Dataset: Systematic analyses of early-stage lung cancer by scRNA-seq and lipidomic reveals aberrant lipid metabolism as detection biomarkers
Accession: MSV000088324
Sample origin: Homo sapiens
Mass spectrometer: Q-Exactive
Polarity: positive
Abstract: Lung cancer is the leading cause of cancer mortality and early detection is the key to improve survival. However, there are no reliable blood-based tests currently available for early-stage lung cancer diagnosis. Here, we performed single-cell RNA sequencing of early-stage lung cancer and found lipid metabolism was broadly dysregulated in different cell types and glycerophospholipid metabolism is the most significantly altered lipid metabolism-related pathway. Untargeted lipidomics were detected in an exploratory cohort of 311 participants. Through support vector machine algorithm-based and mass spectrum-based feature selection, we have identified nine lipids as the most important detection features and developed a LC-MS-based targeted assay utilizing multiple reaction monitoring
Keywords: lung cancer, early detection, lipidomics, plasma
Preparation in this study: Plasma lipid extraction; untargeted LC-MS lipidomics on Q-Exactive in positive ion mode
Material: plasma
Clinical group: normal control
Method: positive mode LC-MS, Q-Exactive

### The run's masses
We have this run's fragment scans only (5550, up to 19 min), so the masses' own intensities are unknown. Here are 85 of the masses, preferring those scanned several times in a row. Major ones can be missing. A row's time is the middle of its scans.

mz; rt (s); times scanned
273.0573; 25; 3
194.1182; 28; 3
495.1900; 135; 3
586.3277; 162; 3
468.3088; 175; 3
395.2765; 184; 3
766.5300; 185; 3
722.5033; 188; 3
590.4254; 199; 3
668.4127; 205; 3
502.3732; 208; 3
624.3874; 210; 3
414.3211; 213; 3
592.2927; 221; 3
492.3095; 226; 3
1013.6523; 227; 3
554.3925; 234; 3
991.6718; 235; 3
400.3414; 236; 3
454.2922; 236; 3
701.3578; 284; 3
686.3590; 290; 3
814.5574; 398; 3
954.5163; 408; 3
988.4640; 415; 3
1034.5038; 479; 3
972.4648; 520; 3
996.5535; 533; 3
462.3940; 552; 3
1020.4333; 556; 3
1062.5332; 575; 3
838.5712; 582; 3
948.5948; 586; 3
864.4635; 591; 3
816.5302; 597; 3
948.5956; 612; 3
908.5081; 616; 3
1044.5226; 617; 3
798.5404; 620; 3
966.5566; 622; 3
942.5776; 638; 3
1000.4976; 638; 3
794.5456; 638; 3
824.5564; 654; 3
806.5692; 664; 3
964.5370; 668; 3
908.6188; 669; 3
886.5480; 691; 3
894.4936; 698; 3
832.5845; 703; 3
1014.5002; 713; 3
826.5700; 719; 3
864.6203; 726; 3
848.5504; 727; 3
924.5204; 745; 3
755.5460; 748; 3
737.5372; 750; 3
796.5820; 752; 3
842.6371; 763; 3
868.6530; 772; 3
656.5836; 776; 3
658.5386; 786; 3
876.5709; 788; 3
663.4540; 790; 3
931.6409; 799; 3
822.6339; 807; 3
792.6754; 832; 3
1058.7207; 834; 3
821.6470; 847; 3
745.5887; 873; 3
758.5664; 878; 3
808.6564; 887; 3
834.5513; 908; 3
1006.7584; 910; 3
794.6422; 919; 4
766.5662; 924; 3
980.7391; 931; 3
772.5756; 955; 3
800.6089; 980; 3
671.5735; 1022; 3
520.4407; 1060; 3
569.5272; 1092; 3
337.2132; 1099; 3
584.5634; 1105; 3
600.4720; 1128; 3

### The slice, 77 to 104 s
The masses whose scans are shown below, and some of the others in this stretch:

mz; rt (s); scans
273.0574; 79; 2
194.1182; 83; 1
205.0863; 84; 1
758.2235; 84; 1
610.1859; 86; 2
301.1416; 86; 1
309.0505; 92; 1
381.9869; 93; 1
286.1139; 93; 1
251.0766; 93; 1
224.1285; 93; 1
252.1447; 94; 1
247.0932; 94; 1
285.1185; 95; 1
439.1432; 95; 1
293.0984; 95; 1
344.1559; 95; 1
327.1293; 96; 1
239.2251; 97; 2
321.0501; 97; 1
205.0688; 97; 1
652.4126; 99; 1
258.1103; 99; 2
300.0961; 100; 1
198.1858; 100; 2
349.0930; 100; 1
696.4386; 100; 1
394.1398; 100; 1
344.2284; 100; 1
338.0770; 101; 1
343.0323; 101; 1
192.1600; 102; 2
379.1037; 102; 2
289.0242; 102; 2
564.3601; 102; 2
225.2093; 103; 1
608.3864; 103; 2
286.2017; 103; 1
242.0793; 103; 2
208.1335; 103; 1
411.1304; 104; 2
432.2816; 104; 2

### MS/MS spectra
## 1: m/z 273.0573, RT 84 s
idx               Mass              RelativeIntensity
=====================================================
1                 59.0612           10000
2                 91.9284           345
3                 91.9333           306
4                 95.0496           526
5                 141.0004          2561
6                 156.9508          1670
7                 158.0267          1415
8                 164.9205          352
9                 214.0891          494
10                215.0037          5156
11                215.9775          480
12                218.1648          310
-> Fragments with one fitting formula: 59.0612 C2H7N2+. Candidate ion formulas, none certain: C10H14ClN4OS+ 0.40.

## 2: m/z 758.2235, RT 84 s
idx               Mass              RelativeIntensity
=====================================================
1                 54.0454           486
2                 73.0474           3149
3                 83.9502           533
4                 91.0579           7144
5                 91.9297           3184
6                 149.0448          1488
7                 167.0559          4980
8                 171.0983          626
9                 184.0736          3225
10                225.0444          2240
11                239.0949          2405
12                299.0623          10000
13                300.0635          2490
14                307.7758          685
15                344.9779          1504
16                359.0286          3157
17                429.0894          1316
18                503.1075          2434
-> Reads as siloxane background ion. Estimated probability 0.95.

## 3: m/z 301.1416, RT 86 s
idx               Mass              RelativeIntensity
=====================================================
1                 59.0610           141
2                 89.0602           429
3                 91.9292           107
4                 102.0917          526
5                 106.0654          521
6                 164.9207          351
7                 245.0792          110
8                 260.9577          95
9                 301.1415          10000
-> Mass differences fit C4H8 to 245.0792. Fragments with one fitting formula: 106.0654 C7H8N+, 89.0602 C4H9O2+, 59.0610 C2H7N2+. Commonly read as 89.0602 (polyethylene glycol unit), though other structures fit.

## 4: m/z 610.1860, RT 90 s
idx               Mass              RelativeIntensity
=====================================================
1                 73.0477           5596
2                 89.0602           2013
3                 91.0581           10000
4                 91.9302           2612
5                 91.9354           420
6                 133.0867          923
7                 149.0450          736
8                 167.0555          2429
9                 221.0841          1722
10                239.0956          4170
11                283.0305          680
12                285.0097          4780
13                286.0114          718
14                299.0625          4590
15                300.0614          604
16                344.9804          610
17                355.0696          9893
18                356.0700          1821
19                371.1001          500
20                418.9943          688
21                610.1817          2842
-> Reads as siloxane background ion. Estimated probability 0.95.

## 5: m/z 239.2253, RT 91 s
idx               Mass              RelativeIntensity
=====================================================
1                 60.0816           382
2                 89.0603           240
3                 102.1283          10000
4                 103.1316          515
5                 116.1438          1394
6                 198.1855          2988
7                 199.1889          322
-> Fragments with one fitting formula: 116.1438 C7H18N+, 102.1283 C6H16N+.

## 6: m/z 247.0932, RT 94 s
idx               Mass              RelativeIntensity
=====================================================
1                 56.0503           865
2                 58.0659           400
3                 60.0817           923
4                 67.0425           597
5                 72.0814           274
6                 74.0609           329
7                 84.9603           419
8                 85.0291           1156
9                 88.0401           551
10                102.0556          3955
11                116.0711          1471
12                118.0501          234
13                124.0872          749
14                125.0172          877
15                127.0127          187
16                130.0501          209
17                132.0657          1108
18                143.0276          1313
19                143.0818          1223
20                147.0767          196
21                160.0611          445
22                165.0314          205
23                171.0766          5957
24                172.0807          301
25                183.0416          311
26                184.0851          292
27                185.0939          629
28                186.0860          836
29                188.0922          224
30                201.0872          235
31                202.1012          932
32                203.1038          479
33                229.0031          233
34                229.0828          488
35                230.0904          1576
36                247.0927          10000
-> Tentative composition C9H15N2O6+. Estimated probability 0.53.
Peak assignments: 56.0503 C3H6N+; 58.0659 C3H8N+; 60.0817 C3H10N+; 72.0814 C4H10N+; 74.0609 C3H8NO+; 85.0291 C4H5O2+; 88.0401 C3H6NO2+; 102.0556 C4H8NO2+; 116.0711 C5H10NO2+; 132.0657 C5H10NO3+; 143.0818 C6H11N2O2+; 160.0611 C6H10NO4+; 171.0766 C7H11N2O3+; 183.0416 C7H7N2O4+; 185.0939 C8H13N2O3+; 203.1038 C8H15N2O4+; 229.0828 C9H13N2O5+; 247.0927 C9H15N2O6+ precursor

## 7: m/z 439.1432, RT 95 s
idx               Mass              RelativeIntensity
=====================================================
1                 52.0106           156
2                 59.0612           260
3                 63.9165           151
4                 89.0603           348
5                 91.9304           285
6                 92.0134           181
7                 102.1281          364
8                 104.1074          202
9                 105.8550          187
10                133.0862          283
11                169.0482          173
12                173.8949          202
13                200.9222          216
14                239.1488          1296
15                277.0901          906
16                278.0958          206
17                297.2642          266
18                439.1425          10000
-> Mass differences fit C6H10O5 to 277.0901. Fragments with one fitting formula: 104.1074 C5H14NO+, 102.1281 C6H16N+, 89.0603 C4H9O2+, 59.0612 C2H7N2+. Commonly read as 104.1074 (choline), 89.0603 (polyethylene glycol unit), though other structures fit.

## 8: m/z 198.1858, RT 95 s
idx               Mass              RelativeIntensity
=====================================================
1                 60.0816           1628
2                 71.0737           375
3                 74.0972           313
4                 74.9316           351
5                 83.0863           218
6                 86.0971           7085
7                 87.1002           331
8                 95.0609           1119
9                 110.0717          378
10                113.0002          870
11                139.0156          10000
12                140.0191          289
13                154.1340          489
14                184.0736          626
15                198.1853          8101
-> Fragments with one fitting formula: 86.0971 C5H12N+, 60.0816 C3H10N+.

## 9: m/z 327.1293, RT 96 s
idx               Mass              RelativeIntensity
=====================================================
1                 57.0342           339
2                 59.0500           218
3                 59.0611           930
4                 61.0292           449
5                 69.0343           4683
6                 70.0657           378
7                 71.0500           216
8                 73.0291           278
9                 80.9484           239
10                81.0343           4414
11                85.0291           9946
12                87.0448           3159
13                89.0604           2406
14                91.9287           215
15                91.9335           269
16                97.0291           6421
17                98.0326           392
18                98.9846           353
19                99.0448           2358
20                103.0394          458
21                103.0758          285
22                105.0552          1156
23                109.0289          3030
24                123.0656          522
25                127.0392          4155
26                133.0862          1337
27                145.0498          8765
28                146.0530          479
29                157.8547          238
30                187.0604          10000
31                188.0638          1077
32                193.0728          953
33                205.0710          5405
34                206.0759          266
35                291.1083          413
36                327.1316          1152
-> Likely formula C12H22O10 ([M+H]+, ion C12H23O10+). Estimated probability 0.98.
Peak assignments: 61.0292 C2H5O2+; 69.0343 C4H5O+; 81.0343 C5H5O+; 85.0291 C4H5O2+; 87.0448 C4H7O2+; 89.0604 C4H9O2+; 97.0291 C5H5O2+; 99.0448 C5H7O2+; 103.0394 C4H7O3+; 105.0552 C4H9O3+; 109.0289 C6H5O2+; 123.0656 C4H11O4+; 127.0392 C6H7O3+; 133.0862 C6H13O3+; 145.0498 C6H9O4+; 193.0728 C7H13O6+; 205.0710 C8H13O6+; 291.1083 C12H19O8+; 327.1316 C12H23O10+ precursor

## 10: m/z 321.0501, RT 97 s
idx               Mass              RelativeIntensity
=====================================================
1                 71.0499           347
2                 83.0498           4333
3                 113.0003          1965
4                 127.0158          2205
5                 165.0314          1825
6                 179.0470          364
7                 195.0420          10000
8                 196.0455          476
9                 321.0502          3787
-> Candidate ion formulas, none certain: C10H14N2O8P+ 0.10.

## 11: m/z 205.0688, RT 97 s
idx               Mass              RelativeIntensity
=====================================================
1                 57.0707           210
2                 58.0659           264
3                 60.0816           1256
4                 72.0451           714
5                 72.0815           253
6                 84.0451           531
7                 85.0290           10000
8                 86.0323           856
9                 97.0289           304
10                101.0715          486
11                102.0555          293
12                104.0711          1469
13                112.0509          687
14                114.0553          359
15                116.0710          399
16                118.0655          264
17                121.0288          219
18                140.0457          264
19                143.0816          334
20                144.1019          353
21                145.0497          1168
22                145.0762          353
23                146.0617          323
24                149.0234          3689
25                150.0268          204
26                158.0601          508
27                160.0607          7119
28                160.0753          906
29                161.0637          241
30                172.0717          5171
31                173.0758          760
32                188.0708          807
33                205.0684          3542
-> Composition C6H14NaO6+; not identified further. A better scan would help confirm this.

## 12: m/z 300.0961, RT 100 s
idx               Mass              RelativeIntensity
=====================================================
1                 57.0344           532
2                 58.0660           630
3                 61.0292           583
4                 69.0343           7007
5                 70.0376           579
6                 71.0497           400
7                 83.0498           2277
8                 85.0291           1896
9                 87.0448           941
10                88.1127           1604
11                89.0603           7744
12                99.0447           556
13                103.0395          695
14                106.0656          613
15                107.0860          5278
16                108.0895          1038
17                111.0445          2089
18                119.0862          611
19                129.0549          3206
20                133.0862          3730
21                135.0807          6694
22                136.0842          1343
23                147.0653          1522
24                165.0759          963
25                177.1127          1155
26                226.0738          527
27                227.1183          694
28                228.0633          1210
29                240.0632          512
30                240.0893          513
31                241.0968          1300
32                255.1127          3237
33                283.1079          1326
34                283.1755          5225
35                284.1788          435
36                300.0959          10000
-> Fragments with one fitting formula: 119.0862 C9H11+, 107.0860 C8H11+, 106.0656 C7H8N+, 103.0395 C4H7O3+, 89.0603 C4H9O2+, 88.1127 C5H14N+, 87.0448 C4H7O2+, 85.0291 C4H5O2+, 61.0292 C2H5O2+, 58.0660 C3H8N+, 57.0344 C3H5O+. Commonly read as 89.0603 (polyethylene glycol unit), though other structures fit. Candidate ion formulas, none certain: C15H14N3O4+ 0.09.

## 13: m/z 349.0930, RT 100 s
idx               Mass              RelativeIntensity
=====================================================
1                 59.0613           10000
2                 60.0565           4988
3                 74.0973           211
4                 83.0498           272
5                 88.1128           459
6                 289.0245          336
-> Fragments with one fitting formula: 59.0613 C2H7N2+. Candidate ion formulas, none certain: C10H17N6O6S+ 0.11.

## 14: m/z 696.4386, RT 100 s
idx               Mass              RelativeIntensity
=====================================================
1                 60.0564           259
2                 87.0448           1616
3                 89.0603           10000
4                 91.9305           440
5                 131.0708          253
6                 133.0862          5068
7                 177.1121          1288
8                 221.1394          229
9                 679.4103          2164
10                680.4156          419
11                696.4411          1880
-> Likely HO-PEG15-OH, OCCOCCOCCOCCOCCOCCOCCOCCOCCOCCOCCOCCOCCOCCOCCO (C30H62O16, [M+NH4]+). Estimated probability 0.87. Likely class: Organooxygen compounds.
Possible structures for C30H62O16 [M+NH4]+ (probability): HO-PEG15-OH, OCCOCCOCCOCCOCCOCCOCCOCCOCCOCCOCCOCCOCCOCCOCCO, p=87%; none of these, p=13%
Peak assignments: 87.0448 C4H7O2+; 89.0603 C4H9O2+; 133.0862 C6H13O3+; 177.1121 C8H17O4+; 679.4103 C30H63O16+; 696.4411 C30H66NO16+ precursor

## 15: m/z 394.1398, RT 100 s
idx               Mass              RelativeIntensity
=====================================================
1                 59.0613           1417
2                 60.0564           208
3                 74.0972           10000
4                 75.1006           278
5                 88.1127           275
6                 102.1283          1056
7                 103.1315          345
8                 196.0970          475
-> Candidate ion formulas, none certain: C21H20N3O5+ 0.54; C19H19F3N3O3+ 0.16. If right, neutral C21H19N3O5, [M+H]+. If C21H20N3O5+: fragment formulas: 196.0970 C10H14NO3+, 59.0613 C2H7N2+.

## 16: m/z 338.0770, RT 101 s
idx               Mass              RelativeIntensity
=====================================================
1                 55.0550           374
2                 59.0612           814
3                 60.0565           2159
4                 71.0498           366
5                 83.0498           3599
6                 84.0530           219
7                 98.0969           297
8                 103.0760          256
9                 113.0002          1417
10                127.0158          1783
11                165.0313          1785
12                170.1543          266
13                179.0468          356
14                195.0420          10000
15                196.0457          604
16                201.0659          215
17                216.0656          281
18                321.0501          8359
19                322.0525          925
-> Mass differences fit NH3 to 321.0501. Fragments with one fitting formula: 59.0612 C2H7N2+. Candidate ion formulas, none certain: C15H13N3NaO5+ 0.24.

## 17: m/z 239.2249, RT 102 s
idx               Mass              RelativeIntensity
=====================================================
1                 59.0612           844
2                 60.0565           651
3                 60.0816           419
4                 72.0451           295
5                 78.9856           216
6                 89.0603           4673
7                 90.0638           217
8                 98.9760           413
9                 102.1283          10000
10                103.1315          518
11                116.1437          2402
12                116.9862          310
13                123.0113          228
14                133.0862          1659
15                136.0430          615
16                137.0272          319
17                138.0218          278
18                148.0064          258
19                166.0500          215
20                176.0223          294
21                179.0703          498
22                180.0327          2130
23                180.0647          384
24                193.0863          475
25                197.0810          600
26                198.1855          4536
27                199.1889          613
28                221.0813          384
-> Fragments with one fitting formula: 116.1437 C7H18N+, 102.1283 C6H16N+, 59.0612 C2H7N2+.

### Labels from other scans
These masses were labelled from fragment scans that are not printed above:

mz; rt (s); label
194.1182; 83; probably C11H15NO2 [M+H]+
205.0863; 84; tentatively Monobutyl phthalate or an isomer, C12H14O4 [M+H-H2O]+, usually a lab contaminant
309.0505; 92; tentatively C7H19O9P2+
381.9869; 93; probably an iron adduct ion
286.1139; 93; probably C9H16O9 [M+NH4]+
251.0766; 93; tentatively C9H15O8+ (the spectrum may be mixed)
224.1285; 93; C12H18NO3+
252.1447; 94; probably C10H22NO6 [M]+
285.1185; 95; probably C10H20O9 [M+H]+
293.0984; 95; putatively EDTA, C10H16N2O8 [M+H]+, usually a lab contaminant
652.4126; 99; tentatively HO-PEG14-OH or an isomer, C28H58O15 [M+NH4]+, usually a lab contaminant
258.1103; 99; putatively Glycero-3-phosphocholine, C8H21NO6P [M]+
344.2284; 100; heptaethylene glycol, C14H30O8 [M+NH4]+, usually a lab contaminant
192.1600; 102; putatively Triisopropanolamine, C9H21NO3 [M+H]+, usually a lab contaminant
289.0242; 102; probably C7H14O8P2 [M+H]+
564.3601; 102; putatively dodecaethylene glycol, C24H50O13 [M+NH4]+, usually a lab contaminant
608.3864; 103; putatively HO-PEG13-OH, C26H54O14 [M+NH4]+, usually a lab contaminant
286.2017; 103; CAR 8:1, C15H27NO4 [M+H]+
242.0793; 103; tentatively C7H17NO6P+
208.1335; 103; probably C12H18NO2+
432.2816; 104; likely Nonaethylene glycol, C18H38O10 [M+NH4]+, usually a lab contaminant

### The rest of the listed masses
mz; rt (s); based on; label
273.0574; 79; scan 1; unassigned
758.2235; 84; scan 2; probably a siloxane background ion
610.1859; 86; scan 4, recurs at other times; probably a siloxane background ion (perhaps background, or a peak's tail)
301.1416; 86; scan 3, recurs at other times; unassigned (perhaps background, or a peak's tail)
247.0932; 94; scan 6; tentatively C9H15N2O6+
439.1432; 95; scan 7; unassigned
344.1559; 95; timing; probably [M+NH4]+ of the molecule that gives 327.1293 (C12H22O10)
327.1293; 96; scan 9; probably C12H22O10 [M+H]+
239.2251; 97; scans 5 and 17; unassigned
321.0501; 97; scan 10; unassigned
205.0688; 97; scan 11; probably C6H14NaO6+
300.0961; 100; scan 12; unassigned
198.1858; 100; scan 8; unassigned
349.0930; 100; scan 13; unassigned
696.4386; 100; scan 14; likely HO-PEG15-OH, C30H62O16 [M+NH4]+, usually a lab contaminant
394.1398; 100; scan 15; unassigned
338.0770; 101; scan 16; unassigned
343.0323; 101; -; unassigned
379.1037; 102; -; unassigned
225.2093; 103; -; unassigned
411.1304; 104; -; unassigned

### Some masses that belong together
- At 96 s, 2 masses probably come from one molecule, C12H22O10: 327.1293 [M+H]+ and 344.1559 [M+NH4]+.